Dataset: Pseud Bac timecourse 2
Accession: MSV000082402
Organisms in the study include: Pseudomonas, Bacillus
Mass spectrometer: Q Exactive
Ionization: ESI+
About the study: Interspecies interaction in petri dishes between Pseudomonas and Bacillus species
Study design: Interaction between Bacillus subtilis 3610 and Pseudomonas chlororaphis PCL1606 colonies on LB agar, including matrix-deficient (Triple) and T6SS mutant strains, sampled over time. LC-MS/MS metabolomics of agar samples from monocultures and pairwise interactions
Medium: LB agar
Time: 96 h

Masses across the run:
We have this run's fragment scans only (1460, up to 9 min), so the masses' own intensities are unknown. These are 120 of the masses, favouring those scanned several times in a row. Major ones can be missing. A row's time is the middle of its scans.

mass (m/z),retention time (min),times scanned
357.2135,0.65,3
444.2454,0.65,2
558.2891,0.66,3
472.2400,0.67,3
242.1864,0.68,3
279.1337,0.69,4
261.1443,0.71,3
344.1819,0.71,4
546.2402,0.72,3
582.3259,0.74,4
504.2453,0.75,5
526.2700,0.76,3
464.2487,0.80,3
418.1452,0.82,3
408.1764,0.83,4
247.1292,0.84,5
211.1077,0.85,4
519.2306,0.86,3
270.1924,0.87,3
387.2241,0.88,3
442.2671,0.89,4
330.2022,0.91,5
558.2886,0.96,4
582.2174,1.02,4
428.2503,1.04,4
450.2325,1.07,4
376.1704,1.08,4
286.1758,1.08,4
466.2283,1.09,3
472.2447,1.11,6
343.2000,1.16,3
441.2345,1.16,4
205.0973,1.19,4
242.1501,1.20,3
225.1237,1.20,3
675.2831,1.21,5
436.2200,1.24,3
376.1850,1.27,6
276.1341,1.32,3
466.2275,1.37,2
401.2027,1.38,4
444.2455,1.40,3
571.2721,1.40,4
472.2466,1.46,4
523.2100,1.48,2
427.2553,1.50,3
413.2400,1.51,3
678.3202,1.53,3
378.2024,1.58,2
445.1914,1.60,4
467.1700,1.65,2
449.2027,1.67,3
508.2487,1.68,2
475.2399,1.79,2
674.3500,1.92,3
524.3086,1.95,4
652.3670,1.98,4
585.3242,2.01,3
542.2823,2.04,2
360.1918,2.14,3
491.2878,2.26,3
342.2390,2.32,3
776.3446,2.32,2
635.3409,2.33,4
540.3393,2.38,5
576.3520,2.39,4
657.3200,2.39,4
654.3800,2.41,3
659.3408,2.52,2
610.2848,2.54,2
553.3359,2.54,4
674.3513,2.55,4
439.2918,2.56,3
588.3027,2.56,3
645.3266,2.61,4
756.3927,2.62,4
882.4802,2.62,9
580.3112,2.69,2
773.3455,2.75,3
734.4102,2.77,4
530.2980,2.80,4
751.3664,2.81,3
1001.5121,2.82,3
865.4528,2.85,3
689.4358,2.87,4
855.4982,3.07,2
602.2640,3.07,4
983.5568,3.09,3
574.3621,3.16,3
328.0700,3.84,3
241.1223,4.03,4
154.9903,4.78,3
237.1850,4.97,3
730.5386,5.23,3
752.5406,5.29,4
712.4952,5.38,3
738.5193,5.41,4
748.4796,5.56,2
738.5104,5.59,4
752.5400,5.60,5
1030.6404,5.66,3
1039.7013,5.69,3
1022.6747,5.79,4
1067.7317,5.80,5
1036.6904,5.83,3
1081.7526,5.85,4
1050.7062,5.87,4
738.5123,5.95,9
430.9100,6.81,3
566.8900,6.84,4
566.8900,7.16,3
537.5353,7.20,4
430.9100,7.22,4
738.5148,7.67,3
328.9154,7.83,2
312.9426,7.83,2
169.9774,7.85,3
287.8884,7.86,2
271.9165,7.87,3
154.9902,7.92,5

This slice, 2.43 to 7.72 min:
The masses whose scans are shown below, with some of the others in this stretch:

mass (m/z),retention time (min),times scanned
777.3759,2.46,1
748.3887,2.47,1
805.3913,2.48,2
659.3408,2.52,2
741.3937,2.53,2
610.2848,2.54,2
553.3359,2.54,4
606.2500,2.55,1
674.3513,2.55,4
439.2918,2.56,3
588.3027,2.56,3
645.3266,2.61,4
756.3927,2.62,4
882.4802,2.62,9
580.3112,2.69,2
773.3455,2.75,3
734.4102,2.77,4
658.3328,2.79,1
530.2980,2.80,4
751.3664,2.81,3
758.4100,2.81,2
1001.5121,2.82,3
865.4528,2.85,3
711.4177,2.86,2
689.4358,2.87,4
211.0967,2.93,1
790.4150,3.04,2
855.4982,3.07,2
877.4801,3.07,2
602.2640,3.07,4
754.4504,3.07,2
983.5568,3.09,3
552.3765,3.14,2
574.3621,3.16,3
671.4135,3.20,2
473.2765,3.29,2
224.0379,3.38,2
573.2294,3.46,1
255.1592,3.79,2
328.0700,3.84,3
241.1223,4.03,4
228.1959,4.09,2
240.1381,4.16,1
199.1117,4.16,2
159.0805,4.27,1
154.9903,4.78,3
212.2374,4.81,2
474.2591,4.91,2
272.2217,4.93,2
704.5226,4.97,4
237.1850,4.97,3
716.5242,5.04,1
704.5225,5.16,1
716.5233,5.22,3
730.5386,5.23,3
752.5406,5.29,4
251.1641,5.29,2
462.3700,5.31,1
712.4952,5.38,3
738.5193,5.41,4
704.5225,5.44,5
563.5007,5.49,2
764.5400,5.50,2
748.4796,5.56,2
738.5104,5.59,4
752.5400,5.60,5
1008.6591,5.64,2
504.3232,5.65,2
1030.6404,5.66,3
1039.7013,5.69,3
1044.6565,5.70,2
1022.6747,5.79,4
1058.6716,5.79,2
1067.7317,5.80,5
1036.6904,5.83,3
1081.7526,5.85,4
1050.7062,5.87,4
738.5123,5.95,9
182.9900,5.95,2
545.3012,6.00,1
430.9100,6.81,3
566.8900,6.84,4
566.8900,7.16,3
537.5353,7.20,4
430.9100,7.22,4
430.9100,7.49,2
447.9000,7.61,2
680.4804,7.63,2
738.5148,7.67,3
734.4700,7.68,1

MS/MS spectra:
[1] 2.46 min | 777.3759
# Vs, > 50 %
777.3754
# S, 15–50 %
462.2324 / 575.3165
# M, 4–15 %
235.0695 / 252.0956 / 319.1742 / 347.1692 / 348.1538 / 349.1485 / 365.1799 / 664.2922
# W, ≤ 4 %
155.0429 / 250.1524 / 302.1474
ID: C33H54N8NaO12+; most likely C33H54N8O12 as [M+Na]+. No structure assigned. Confidence 0.71.
Assigned peaks: 777.3754 C33H54N8NaO12+ (precursor) | 302.1474 C14H21N3NaO3+ | 252.0956 C9H15N3NaO4+ | 250.1524 C11H21N3NaO2+

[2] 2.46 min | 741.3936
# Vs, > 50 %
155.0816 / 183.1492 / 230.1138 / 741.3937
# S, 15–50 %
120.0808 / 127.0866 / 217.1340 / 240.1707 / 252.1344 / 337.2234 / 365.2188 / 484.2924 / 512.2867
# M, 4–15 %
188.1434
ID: C36H53N8O9+; most likely C36H52N8O9 as [M+H]+. No structure assigned. Confidence 0.85.
Assigned peaks: 741.3937 C36H53N8O9+ (precursor) | 252.1344 C12H18N3O3+ | 240.1707 C12H22N3O2+ | 230.1138 C9H16N3O4+ | 217.1340 C13H17N2O+ | 188.1434 C13H18N+ | 183.1492 C10H19N2O+ | 155.0816 C7H11N2O2+ | 127.0866 C6H11N2O+ | 120.0808 C8H10N+
Ranked candidates for C36H52N8O9 [M+H]+: CCC(C)C(NC(=O)C1CCCN1C(=O)CNC(=O)C1CCCN1C(=O)C(N)Cc1ccccc1)C(=O)N1CCCC1C(=O)NC(CC(N)=O)C(=O)O 47% | none of these 53%

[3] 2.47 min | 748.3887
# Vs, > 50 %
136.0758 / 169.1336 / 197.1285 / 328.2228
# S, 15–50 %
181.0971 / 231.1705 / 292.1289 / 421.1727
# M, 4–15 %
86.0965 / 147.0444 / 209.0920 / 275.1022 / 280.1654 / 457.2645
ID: Tentatively CC(C)CC(NC(=O)C(NC(=O)C1CCCN1C(=O)C(CCC(=O)O)NC(=O)C(CCC(N)=O)NC(=O)C(N)Cc1ccc(O)cc1)C(C)C)C(=O)O or a related isomer (C35H53N7O11, [M+H]+). Confidence 0.52. Class: Carboxylic acids and derivatives.
Assigned peaks: 421.1727 C19H25N4O7+ | 328.2228 C16H30N3O4+ | 292.1289 C14H18N3O4+ | 280.1654 C14H22N3O3+ | 275.1022 C14H15N2O4+ | 231.1705 C11H23N2O3+ | 209.0920 C10H13N2O3+ | 197.1285 C10H17N2O2+ | 181.0971 C9H13N2O2+ | 169.1336 C9H17N2O+ | 147.0444 C9H7O2+ | 136.0758 C8H10NO+ | 86.0965 C5H12N+
Ranked candidates for C35H53N7O11 [M+H]+: CC(C)CC(NC(=O)C(NC(=O)C1CCCN1C(=O)C(CCC(=O)O)NC(=O)C(CCC(N)=O)NC(=O)C(N)Cc1ccc(O)cc1)C(C)C)C(=O)O 37% | none of these 63%

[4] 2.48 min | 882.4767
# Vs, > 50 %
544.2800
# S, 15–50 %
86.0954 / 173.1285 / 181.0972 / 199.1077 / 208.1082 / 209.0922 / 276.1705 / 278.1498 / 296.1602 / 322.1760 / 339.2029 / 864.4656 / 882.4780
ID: Mass differences fit H2O to 864.4656. Small ions: 173.1285 C8H17N2O2+. Formula: undetermined. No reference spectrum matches.

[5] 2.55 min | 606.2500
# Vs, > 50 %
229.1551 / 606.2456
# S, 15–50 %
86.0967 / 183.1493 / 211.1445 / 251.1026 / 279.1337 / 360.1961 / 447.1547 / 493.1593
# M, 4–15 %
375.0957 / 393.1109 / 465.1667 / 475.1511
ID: Small ions: 86.0967 C5H12N+. Formula: undetermined. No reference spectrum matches.

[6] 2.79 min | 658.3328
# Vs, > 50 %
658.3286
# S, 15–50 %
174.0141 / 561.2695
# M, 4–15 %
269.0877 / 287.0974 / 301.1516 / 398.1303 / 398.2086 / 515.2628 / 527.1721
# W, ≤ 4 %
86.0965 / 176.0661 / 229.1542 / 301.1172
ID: Small ions: 86.0965 C5H12N+. Formula: undetermined. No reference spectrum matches.

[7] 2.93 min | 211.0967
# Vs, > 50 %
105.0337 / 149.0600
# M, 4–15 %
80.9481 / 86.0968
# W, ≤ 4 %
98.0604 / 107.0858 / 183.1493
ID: Likely 2-(2-Hydroxyethoxy)ethyl benzoate, O=C(OCCOCCO)c1ccccc1 (C11H14O4, [M+H]+). Confidence 0.81. Class: Benzene and substituted derivatives.
Assigned peaks: 149.0600 C9H9O2+ (C2H6O2 lost) | 105.0337 C7H5O+ benzoyl
Ranked candidates for C11H14O4 [M+H]+: 2-(2-Hydroxyethoxy)ethyl benzoate, O=C(OCCOCCO)c1ccccc1 81% | none of these 19%

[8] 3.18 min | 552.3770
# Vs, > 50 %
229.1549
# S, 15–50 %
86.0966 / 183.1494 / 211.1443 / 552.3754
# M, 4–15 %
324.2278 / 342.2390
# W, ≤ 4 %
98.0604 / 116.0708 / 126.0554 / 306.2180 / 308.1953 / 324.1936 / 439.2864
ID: C28H50N5O6+; most likely C28H49N5O6 as [M+H]+. No structure assigned. Confidence 1.00. Class: Carboxylic acids and derivatives.
Assigned peaks: 552.3754 C28H50N5O6+ (precursor) | 342.2390 C17H32N3O4+ | 324.2278 C17H30N3O3+ | 229.1549 C11H21N2O3+ | 211.1443 C11H19N2O2+ | 183.1494 C10H19N2O+ | 86.0966 C5H12N+
Ranked candidates for C28H49N5O6 [M+H]+: CC(C)CC(N)C(=O)N1CCCC1C(=O)NC(CC(C)C)C(=O)N1CCCC1C(=O)NC(CC(C)C)C(=O)O 33% | CCC(C)C(N)C(=O)N1CCCC1C(=O)NC(C(=O)N1CCCC1C(=O)NC(C(=O)O)C(C)CC)C(C)CC (in silico) 10% | none of these 57%

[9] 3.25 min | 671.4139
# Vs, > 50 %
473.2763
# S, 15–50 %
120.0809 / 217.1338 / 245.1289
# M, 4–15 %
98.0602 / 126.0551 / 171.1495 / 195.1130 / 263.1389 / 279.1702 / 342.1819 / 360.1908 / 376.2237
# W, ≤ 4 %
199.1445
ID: C35H55N6O7+; most likely C35H54N6O7 as [M+H]+. No structure assigned. Confidence 1.00. Class: Polypeptides.
Assigned peaks: 473.2763 C25H37N4O5+ (C10H18N2O2 lost) | 376.2237 C20H30N3O4+ | 342.1819 C19H24N3O3+ | 279.1702 C15H23N2O3+ | 263.1389 C14H19N2O3+ | 245.1289 C14H17N2O2+ | 217.1338 C13H17N2O+ | 195.1130 C10H15N2O2+ | 171.1495 C9H19N2O+ | 126.0551 C6H8NO2+ | 120.0809 C8H10N+ | 98.0602 C5H8NO+
Ranked candidates for C35H54N6O7 [M+H]+: CC(C)CC(NC(=O)C(Cc1ccccc1)NC(=O)C1CCCN1C(=O)C1CCCN1C(=O)C(NC(=O)C(N)C(C)C)C(C)C)C(=O)O 47% | CCC(C)C(NC(=O)C(Cc1ccccc1)NC(=O)C1CCCN1C(=O)C1CCCN1C(=O)C(NC(=O)C(N)C(C)C)C(C)C)C(=O)O (in silico) 3% | none of these 50%

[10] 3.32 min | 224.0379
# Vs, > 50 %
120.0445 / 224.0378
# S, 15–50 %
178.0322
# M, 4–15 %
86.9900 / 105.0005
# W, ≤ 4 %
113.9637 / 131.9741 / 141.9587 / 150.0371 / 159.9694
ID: Best structure, with high confidence: Dihydroaeruginoic acid, O=C(O)C1CSC(c2ccccc2O)=N1 (C10H9NO3S, [M+H]+). Confidence 0.93. Class: Carboxylic acids and derivatives.
Assigned peaks: 224.0378 C10H10NO3S+ (precursor) | 178.0322 C9H8NOS+ (CH2O2 lost) | 141.9587 C4NO3S+ (C6H10 lost) | 120.0445 C7H6NO+ (C3H4O2S lost) | 105.0005 C3H5O2S+ (C7H5NO lost) | 86.9900 C3H3OS+ (C7H7NO2 lost)
Ranked candidates for C10H9NO3S [M+H]+: Dihydroaeruginoic acid, O=C(O)C1CSC(c2ccccc2O)=N1 93% | none of these 7%

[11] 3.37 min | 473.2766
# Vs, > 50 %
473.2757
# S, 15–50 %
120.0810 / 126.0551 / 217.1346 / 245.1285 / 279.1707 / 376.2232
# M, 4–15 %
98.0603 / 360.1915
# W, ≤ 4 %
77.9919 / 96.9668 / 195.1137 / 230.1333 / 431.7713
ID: C25H37N4O5+; most likely C25H36N4O5 as [M+H]+. No structure assigned. Confidence 0.96. Class: Polypeptides.
Assigned peaks: 473.2757 C25H37N4O5+ (precursor) | 376.2232 C20H30N3O4+ (C5H7NO lost) | 360.1915 C19H26N3O4+ (C6H11NO lost) | 279.1707 C15H23N2O3+ (C10H14N2O2 lost) | 245.1285 C14H17N2O2+ | 217.1346 C13H17N2O+ | 195.1137 C10H15N2O2+ | 126.0551 C6H8NO2+ | 120.0810 C8H10N+ | 98.0603 C5H8NO+
Ranked candidates for C25H36N4O5 [M+H]+: CCC(C)C(NC(=O)C(Cc1ccccc1)NC(=O)C1CCCN1C(=O)C1CCCN1)C(=O)O (in silico) 6% | CC(C)CC(NC(=O)C(Cc1ccccc1)NC(=O)C1CCCN1C(=O)C1CCCN1)C(=O)O (in silico) 5% | none of these 89%

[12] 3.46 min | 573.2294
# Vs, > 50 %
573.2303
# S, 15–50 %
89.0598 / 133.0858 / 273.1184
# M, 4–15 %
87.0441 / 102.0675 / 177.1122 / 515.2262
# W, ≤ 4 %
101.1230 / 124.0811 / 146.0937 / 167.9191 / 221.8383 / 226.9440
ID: Small ions: 133.0858 C6H13O3+, 89.0598 C4H9O2+, 87.0441 C4H7O2+. Candidate ion formulas, none certain: C28H38NaO11+, score 0.34. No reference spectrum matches.

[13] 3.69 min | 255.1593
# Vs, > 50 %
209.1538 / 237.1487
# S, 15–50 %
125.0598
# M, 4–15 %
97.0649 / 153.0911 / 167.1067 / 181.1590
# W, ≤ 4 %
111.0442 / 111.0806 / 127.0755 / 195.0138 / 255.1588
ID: C14H23O4+; most likely C14H22O4 as [M+H]+. No structure assigned. Confidence 0.98.
Assigned peaks: 255.1588 C14H23O4+ (precursor) | 237.1487 C14H21O3+ (H2O lost) | 209.1538 C13H21O2+ (CH2O2 lost) | 181.1590 C12H21O+ (C2H2O3 lost) | 167.1067 C10H15O2+ (C4H8O2 lost) | 153.0911 C9H13O2+ (C5H10O2 lost) | 125.0598 C7H9O2+ (C7H14O2 lost) | 97.0649 C6H9O+ (C8H14O3 lost)

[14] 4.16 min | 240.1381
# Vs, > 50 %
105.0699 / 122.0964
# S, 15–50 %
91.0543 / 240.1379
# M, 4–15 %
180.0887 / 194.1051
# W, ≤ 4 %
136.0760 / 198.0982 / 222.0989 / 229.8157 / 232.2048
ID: Likely 2-phenyl-N-(2-phenylethyl)acetamide, O=C(Cc1ccccc1)NCCc1ccccc1 (C16H17NO, [M+H]+). Confidence 0.72. Class: Benzene and substituted derivatives.
Assigned peaks: 240.1379 C16H18NO+ (precursor) | 122.0964 C8H12N+ (C8H6O lost) | 105.0699 C8H9+ (C8H9NO lost) | 91.0543 C7H7+ benzyl/tropylium
Ranked candidates for C16H17NO [M+H]+: 2-phenyl-N-(2-phenylethyl)acetamide, O=C(Cc1ccccc1)NCCc1ccccc1 72% | none of these 28%

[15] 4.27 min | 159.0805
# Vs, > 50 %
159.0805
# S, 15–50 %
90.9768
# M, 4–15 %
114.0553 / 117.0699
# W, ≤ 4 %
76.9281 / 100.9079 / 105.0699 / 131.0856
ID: Best ion formula, uncertain: C11H11O+. May be an in-source fragment.

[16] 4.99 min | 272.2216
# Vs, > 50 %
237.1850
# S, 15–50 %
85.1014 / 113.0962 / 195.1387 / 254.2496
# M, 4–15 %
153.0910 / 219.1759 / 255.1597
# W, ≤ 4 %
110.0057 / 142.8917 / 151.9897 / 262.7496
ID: C15H30NO3+; most likely C15H26O3 as [M+NH4]+. No structure assigned. Confidence 0.95.
Assigned peaks: 237.1850 C15H25O2+ (H2O + NH3 lost) | 195.1387 C12H19O2+ | 113.0962 C7H13O+ (C8H17NO2 lost) | 85.1014 C6H13+ (C9H17NO3 lost)

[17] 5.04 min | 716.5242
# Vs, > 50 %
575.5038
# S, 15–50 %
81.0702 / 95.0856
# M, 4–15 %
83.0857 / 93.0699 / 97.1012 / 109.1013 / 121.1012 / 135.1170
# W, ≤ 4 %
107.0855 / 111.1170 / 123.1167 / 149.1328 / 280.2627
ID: [M+H]+ of PE 34:2, C39H74NO8P (rule-based lipid annotation).
Assigned peaks: 575.5038 C37H67O4+ (C2H8NO4P lost) | 135.1170 C10H15+ | 121.1012 C9H13+ | 109.1013 C8H13+ | 97.1012 C7H13+ | 95.0856 C7H11+ | 93.0699 C7H9+ | 83.0857 C6H11+ | 81.0702 C6H9+

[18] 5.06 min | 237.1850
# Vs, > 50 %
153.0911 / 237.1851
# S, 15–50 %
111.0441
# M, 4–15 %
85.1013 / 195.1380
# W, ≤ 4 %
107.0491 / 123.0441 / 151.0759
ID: Elutes with scan 16, and the two masses fit one molecule, C15H26O3, as [M+NH4]+ there and [M+H-H2O]+ here. From this scan alone: C15H24O2, seen as [M+H]+. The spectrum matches 2-n-hexyl-5-n-propylresorcinol, CCCCCCc1c(O)cc(CCC)cc1O (MSI level 2). Belongs to Benzenoids / Benzene and substituted derivatives.
Assigned peaks: 237.1851 C15H25O2+ (precursor) | 195.1380 C12H19O2+ (C3H6 lost) | 153.0911 C9H13O2+ (C6H12 lost) | 151.0759 C9H11O2+ (C6H14 lost) | 123.0441 C7H7O2+ (C8H18 lost) | 111.0441 C6H7O2+ (C9H18 lost) | 107.0491 C7H7O+ (C8H18O lost) | 85.1013 C6H13+ (C9H12O2 lost)

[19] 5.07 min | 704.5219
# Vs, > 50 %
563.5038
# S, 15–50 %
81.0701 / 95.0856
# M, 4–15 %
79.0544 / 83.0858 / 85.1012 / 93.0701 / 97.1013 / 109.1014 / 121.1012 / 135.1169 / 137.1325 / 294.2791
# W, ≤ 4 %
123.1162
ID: PE 33:1, C38H74NO8P, [M+H]+; phosphatidylethanolamine by its class-specific fragments.
Assigned peaks: 563.5038 C36H67O4+ (C2H8NO4P lost) | 294.2791 C19H36NO+ | 137.1325 C10H17+ | 135.1169 C10H15+ | 121.1012 C9H13+ | 109.1014 C8H13+ | 97.1013 C7H13+ | 95.0856 C7H11+ | 93.0701 C7H9+ | 85.1012 C6H13+ | 83.0858 C6H11+ | 81.0701 C6H9+ | 79.0544 C6H7+

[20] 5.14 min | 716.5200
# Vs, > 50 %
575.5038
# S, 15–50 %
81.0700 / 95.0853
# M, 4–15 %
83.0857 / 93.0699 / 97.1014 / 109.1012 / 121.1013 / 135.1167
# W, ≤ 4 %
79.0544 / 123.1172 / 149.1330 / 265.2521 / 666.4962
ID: Level 3: PE 34:2 | C39H74NO8P | [M+H]+.
Assigned peaks: 575.5038 C37H67O4+ (C2H8NO4P lost) | 135.1167 C10H15+ | 121.1013 C9H13+ | 109.1012 C8H13+ | 97.1014 C7H13+ | 95.0853 C7H11+ | 93.0699 C7H9+ | 83.0857 C6H11+ | 81.0700 C6H9+

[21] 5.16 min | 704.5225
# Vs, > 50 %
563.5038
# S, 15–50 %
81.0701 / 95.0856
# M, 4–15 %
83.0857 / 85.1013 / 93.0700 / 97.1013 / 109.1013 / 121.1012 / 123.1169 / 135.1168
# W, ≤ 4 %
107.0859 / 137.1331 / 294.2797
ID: Level 3: PE 33:1 | C38H74NO8P | [M+H]+.
Assigned peaks: 563.5038 C36H67O4+ (C2H8NO4P lost) | 135.1168 C10H15+ | 123.1169 C9H15+ | 121.1012 C9H13+ | 109.1013 C8H13+ | 97.1013 C7H13+ | 95.0856 C7H11+ | 93.0700 C7H9+ | 85.1013 C6H13+ | 83.0857 C6H11+ | 81.0701 C6H9+

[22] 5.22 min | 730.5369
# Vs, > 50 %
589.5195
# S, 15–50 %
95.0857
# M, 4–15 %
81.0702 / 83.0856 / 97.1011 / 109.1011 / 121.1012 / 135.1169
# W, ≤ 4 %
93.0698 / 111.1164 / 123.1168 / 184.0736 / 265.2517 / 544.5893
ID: phosphatidylethanolamine; PE 35:2; C40H76NO8P; [M+H]+.
Assigned peaks: 589.5195 C38H69O4+ (C2H8NO4P lost) | 135.1169 C10H15+ | 121.1012 C9H13+ | 109.1011 C8H13+ | 97.1011 C7H13+ | 95.0857 C7H11+ | 83.0856 C6H11+ | 81.0702 C6H9+

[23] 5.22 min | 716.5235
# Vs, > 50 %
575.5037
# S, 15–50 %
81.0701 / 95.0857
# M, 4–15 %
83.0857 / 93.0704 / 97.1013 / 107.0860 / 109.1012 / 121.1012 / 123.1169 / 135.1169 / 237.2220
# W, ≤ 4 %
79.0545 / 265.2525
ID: phosphatidylethanolamine; PE 34:2; C39H74NO8P; [M+H]+.
Assigned peaks: 575.5037 C37H67O4+ (C2H8NO4P lost) | 237.2220 C16H29O+ | 135.1169 C10H15+ | 123.1169 C9H15+ | 121.1012 C9H13+ | 109.1012 C8H13+ | 107.0860 C8H11+ | 97.1013 C7H13+ | 95.0857 C7H11+ | 93.0704 C7H9+ | 83.0857 C6H11+ | 81.0701 C6H9+

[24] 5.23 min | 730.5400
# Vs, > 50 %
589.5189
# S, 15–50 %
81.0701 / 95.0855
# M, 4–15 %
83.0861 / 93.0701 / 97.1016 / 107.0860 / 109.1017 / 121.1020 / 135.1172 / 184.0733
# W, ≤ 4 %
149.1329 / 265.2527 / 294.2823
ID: Level 3: PE 35:2 | C40H76NO8P | [M+H]+.
Assigned peaks: 589.5189 C38H69O4+ (C2H8NO4P lost) | 135.1172 C10H15+ | 121.1020 C9H13+ | 109.1017 C8H13+ | 107.0860 C8H11+ | 97.1016 C7H13+ | 95.0855 C7H11+ | 93.0701 C7H9+ | 83.0861 C6H11+ | 81.0701 C6H9+

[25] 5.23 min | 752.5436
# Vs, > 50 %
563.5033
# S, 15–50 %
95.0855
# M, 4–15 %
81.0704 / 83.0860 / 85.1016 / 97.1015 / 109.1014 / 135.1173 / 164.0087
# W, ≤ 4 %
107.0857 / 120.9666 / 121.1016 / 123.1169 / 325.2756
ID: Fragments are those of a phosphatidylglycerol (or its isomer BMP). Mass fits PG 33:1, C39H75O10P, as [M+NH4]+.
Assigned peaks: 563.5033 C36H67O4+ | 135.1173 C10H15+ | 109.1014 C8H13+ | 97.1015 C7H13+ | 95.0855 C7H11+ | 85.1016 C6H13+ | 83.0860 C6H11+ | 81.0704 C6H9+

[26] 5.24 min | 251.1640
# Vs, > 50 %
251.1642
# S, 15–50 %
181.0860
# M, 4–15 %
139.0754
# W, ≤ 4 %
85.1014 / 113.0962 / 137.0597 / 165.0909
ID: C15H23O3+; most likely C15H22O3 as [M+H]+. No structure assigned. Confidence 0.99. Class: Organooxygen compounds.
Assigned peaks: 251.1642 C15H23O3+ (precursor) | 181.0860 C10H13O3+ (C5H10 lost) | 165.0909 C10H13O2+ (C5H10O lost) | 139.0754 C8H11O2+ (C7H12O lost) | 137.0597 C8H9O2+ (C7H14O lost) | 113.0962 C7H13O+ (C8H10O2 lost) | 85.1014 C6H13+ (C9H10O3 lost)

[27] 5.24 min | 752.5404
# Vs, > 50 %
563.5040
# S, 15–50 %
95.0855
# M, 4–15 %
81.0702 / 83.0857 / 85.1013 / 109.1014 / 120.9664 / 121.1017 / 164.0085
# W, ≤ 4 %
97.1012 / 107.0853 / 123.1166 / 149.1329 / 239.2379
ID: Fragments are those of a phosphatidylglycerol (or its isomer BMP). Mass fits PG 33:1, C39H75O10P, as [M+NH4]+. Sum composition; the individual chains are not resolved.
Assigned peaks: 563.5040 C36H67O4+ | 121.1017 C9H13+ | 109.1014 C8H13+ | 95.0855 C7H11+ | 85.1013 C6H13+ | 83.0857 C6H11+ | 81.0702 C6H9+

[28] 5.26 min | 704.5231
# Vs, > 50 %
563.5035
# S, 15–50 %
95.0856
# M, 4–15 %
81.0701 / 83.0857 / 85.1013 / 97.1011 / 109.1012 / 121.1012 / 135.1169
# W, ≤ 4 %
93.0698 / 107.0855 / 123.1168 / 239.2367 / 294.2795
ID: Lipid: PE 33:1 (C38H74NO8P, [M+H]+).
Assigned peaks: 563.5035 C36H67O4+ (C2H8NO4P lost) | 135.1169 C10H15+ | 121.1012 C9H13+ | 109.1012 C8H13+ | 97.1011 C7H13+ | 95.0856 C7H11+ | 85.1013 C6H13+ | 83.0857 C6H11+ | 81.0701 C6H9+

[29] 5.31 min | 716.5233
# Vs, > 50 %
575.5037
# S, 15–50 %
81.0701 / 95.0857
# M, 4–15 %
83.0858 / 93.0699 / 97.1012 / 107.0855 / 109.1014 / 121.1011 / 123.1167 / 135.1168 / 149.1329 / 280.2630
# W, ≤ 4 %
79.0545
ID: Fragments are those of a phosphatidylethanolamine. Mass fits PE 34:2, C39H74NO8P, as [M+H]+.
Assigned peaks: 575.5037 C37H67O4+ (C2H8NO4P lost) | 280.2630 C18H34NO+ | 149.1329 C11H17+ | 135.1168 C10H15+ | 123.1167 C9H15+ | 121.1011 C9H13+ | 109.1014 C8H13+ | 107.0855 C8H11+ | 97.1012 C7H13+ | 95.0857 C7H11+ | 93.0699 C7H9+ | 83.0858 C6H11+ | 81.0701 C6H9+

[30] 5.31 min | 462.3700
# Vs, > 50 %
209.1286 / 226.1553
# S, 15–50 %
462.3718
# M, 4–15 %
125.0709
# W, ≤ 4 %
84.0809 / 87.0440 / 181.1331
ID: Best ion formula, uncertain: C27H48N3O3+. Confidence 0.84.
Assigned peaks: 462.3718 C27H48N3O3+ (precursor) | 226.1553 C11H20N3O2+ | 209.1286 C11H17N2O2+ | 125.0709 C6H9N2O+

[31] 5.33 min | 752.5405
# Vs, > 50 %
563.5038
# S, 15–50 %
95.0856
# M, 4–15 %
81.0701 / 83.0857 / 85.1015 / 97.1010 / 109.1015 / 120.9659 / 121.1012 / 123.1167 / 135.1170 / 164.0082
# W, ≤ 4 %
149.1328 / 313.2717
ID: Fragments are those of a phosphatidylglycerol (or its isomer BMP). Mass fits PG 33:1, C39H75O10P, as [M+NH4]+. Sum composition; the individual chains are not resolved.
Assigned peaks: 563.5038 C36H67O4+ | 135.1170 C10H15+ | 123.1167 C9H15+ | 121.1012 C9H13+ | 109.1015 C8H13+ | 97.1010 C7H13+ | 95.0856 C7H11+ | 85.1015 C6H13+ | 83.0857 C6H11+ | 81.0701 C6H9+

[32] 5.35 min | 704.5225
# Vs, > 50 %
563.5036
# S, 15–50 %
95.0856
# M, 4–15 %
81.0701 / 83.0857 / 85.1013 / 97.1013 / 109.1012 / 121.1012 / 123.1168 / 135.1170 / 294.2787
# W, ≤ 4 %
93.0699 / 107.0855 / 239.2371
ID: [M+H]+ of PE 33:1, C38H74NO8P (rule-based lipid annotation).
Assigned peaks: 563.5036 C36H67O4+ (C2H8NO4P lost) | 294.2787 C19H36NO+ | 135.1170 C10H15+ | 123.1168 C9H15+ | 121.1012 C9H13+ | 109.1012 C8H13+ | 97.1013 C7H13+ | 95.0856 C7H11+ | 85.1013 C6H13+ | 83.0857 C6H11+ | 81.0701 C6H9+

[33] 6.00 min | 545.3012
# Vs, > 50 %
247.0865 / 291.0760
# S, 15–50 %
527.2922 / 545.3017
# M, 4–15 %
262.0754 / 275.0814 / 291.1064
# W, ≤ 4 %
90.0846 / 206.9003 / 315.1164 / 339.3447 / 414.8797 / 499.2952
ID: Best ion formula, uncertain: C33H41N2O5+. Confidence 0.77.
Assigned peaks: 545.3017 C33H41N2O5+ (precursor) | 527.2922 C33H39N2O4+ (H2O lost) | 291.0760 C17H11N2O3+ | 275.0814 C17H11N2O2+ | 247.0865 C16H11N2O+

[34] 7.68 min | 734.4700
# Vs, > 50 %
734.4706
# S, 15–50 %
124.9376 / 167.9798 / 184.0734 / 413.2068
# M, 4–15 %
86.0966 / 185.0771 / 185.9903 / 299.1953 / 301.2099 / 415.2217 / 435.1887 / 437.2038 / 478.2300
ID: Small ions: 86.0966 C5H12N+. Candidate ion formulas, none certain: C34H70N3NaO10P+, score 0.13. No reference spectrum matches.

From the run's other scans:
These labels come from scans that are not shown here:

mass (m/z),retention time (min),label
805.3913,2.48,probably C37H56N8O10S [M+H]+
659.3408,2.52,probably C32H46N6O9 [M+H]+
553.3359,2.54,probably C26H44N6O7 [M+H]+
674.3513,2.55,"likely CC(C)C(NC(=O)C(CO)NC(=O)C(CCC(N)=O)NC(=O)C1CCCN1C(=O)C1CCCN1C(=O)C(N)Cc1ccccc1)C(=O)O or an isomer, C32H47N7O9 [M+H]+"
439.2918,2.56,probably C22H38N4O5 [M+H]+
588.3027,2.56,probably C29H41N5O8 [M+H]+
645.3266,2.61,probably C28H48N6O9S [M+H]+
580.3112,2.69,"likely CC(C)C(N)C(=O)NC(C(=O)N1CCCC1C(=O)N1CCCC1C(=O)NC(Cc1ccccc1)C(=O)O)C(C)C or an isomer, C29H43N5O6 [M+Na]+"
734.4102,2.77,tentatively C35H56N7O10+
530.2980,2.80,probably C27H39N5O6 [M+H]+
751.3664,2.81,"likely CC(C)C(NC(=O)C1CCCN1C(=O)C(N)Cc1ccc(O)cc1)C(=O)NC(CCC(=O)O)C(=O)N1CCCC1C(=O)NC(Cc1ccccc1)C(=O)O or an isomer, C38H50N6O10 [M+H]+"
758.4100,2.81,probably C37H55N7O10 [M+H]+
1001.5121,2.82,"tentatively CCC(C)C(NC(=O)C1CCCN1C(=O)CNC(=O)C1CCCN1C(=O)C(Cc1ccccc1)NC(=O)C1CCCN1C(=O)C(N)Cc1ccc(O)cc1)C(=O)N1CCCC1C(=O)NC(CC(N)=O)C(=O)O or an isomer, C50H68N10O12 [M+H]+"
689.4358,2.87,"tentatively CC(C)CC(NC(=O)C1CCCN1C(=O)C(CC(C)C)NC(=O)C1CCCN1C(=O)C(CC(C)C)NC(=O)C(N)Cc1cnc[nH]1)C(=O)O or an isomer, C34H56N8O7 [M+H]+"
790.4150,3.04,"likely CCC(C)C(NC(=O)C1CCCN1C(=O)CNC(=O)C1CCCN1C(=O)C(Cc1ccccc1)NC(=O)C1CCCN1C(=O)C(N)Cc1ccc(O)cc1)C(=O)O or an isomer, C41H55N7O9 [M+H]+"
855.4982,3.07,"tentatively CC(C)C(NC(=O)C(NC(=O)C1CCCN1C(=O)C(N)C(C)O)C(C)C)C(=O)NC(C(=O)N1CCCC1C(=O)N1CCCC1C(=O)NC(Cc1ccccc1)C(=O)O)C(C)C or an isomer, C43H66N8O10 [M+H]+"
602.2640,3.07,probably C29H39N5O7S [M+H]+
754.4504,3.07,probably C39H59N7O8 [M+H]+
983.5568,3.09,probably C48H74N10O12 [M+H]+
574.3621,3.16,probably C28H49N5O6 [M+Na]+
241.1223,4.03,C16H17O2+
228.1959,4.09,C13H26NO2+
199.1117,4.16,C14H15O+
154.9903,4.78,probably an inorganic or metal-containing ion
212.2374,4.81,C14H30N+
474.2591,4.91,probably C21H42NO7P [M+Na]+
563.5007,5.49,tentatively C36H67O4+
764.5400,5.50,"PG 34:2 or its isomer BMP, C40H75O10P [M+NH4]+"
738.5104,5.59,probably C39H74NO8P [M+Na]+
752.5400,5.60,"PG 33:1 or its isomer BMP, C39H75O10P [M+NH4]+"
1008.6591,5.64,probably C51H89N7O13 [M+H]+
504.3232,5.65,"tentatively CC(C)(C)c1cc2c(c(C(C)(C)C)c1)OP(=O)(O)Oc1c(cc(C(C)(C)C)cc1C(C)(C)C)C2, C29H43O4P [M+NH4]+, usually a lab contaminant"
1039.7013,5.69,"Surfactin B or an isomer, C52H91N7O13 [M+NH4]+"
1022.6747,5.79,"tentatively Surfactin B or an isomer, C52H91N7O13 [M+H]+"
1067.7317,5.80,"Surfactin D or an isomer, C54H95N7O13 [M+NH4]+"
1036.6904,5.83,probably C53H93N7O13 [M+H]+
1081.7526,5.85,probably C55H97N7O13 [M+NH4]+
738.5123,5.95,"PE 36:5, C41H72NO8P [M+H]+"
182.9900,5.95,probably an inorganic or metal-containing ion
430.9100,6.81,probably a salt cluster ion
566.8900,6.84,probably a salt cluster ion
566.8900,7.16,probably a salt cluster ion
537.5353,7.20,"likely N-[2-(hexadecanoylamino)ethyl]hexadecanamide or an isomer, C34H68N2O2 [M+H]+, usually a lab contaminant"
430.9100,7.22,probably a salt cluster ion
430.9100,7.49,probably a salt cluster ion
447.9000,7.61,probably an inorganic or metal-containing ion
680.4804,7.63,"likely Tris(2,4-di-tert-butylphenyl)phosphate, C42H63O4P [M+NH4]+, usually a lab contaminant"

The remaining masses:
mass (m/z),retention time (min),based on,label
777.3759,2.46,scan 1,probably C33H54N8O12 [M+Na]+
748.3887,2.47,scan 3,"tentatively CC(C)CC(NC(=O)C(NC(=O)C1CCCN1C(=O)C(CCC(=O)O)NC(=O)C(CCC(N)=O)NC(=O)C(N)Cc1ccc(O)cc1)C(C)C)C(=O)O or an isomer, C35H53N7O11 [M+H]+"
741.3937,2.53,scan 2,probably C36H52N8O9 [M+H]+
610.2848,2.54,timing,probably [M+Na]+ of the molecule that gives 588.3027 (C29H41N5O8)
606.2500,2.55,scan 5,unknown
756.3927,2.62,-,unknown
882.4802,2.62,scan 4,unknown
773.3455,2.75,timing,probably [M+Na]+ of the molecule that gives 751.3664 (C38H50N6O10)
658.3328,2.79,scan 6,unknown
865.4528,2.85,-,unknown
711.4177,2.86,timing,probably [M+Na]+ of the molecule that gives 689.4358 (C34H56N8O7)
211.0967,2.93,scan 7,"likely 2-(2-Hydroxyethoxy)ethyl benzoate, C11H14O4 [M+H]+, usually a lab contaminant"
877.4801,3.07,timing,probably [M+Na]+ of the molecule that gives 855.4982 (C43H66N8O10)
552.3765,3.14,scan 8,probably C28H49N5O6 [M+H]+
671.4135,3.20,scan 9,probably C35H54N6O7 [M+H]+
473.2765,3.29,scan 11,probably C25H36N4O5 [M+H]+
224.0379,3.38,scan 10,"Dihydroaeruginoic acid, C10H9NO3S [M+H]+"
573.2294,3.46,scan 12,unknown
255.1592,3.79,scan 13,probably C14H22O4 [M+H]+
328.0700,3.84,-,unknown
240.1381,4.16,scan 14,"likely 2-phenyl-N-(2-phenylethyl)acetamide, C16H17NO [M+H]+"
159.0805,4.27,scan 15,tentatively C11H11O+
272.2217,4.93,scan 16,probably C15H26O3 [M+NH4]+
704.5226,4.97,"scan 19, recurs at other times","PE 33:1, C38H74NO8P [M+H]+ (perhaps background, or a peak's tail)"
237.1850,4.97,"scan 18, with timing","putatively 2-n-hexyl-5-n-propylresorcinol, C15H24O2 [M+H]+, though it may just be [M+H-H2O]+ of the molecule that gives 272.2217 (C15H26O3)"
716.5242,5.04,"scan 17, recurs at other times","PE 34:2, C39H74NO8P [M+H]+ (perhaps background, or a peak's tail)"
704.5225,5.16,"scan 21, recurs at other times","PE 33:1, C38H74NO8P [M+H]+ (perhaps background, or a peak's tail)"
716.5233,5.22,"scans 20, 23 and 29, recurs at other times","PE 34:2, C39H74NO8P [M+H]+ (perhaps background, or a peak's tail)"
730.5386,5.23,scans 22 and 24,"PE 35:2, C40H76NO8P [M+H]+"
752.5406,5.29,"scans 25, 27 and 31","PG 33:1 or its isomer BMP, C39H75O10P [M+NH4]+"
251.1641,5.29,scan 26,probably C15H22O3 [M+H]+
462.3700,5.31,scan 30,tentatively C27H48N3O3+
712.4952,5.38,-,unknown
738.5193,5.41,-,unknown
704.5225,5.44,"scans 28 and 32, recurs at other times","PE 33:1, C38H74NO8P [M+H]+ (perhaps background, or a peak's tail)"
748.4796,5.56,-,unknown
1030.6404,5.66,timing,probably [M+Na]+ of the molecule that gives 1008.6591 (C51H89N7O13)
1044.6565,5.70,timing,probably [M+Na]+ of the molecule that gives 1039.7013 (Surfactin B or an isomer)
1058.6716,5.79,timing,probably [M+Na]+ of the molecule that gives 1036.6904 (C53H93N7O13)
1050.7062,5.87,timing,probably [M+H]+ of the molecule that gives 1067.7317 (Surfactin D or an isomer)
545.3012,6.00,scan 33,tentatively C33H41N2O5+
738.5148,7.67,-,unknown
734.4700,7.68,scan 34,unknown

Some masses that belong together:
- At 2.56 min, 2 masses probably come from one molecule, C29H41N5O8: 588.3027 [M+H]+ and 610.2848 [M+Na]+.
- At 2.81 min, 2 masses probably come from one molecule, likely CC(C)C(NC(=O)C1CCCN1C(=O)C(N)Cc1ccc(O)cc1)C(=O)NC(CCC(=O)O)C(=O)N1CCCC1C(=O)NC(Cc1ccccc1)C(=O)O or an isomer (C38H50N6O10): 751.3664 [M+H]+ and 773.3455 [M+Na]+.
- At 2.87 min, 2 masses probably come from one molecule, tentatively CC(C)CC(NC(=O)C1CCCN1C(=O)C(CC(C)C)NC(=O)C1CCCN1C(=O)C(CC(C)C)NC(=O)C(N)Cc1cnc[nH]1)C(=O)O or an isomer (C34H56N8O7): 689.4358 [M+H]+ and 711.4177 [M+Na]+.
- At 3.07 min, 2 masses probably come from one molecule, tentatively CC(C)C(NC(=O)C(NC(=O)C1CCCN1C(=O)C(N)C(C)O)C(C)C)C(=O)NC(C(=O)N1CCCC1C(=O)N1CCCC1C(=O)NC(Cc1ccccc1)C(=O)O)C(C)C or an isomer (C43H66N8O10): 855.4982 [M+H]+ and 877.4801 [M+Na]+.
- At 5.64 min, 2 masses probably come from one molecule, C51H89N7O13: 1008.6591 [M+H]+ and 1030.6404 [M+Na]+.
- At 5.69 min, 2 masses probably come from one molecule, Surfactin B or an isomer (C52H91N7O13): 1039.7013 [M+NH4]+ and 1044.6565 [M+Na]+.
- At 5.80 min, 2 masses probably come from one molecule, Surfactin D or an isomer (C54H95N7O13): 1067.7317 [M+NH4]+ and 1050.7062 [M+H]+.
- At 5.83 min, 2 masses probably come from one molecule, C53H93N7O13: 1036.6904 [M+H]+ and 1058.6716 [M+Na]+.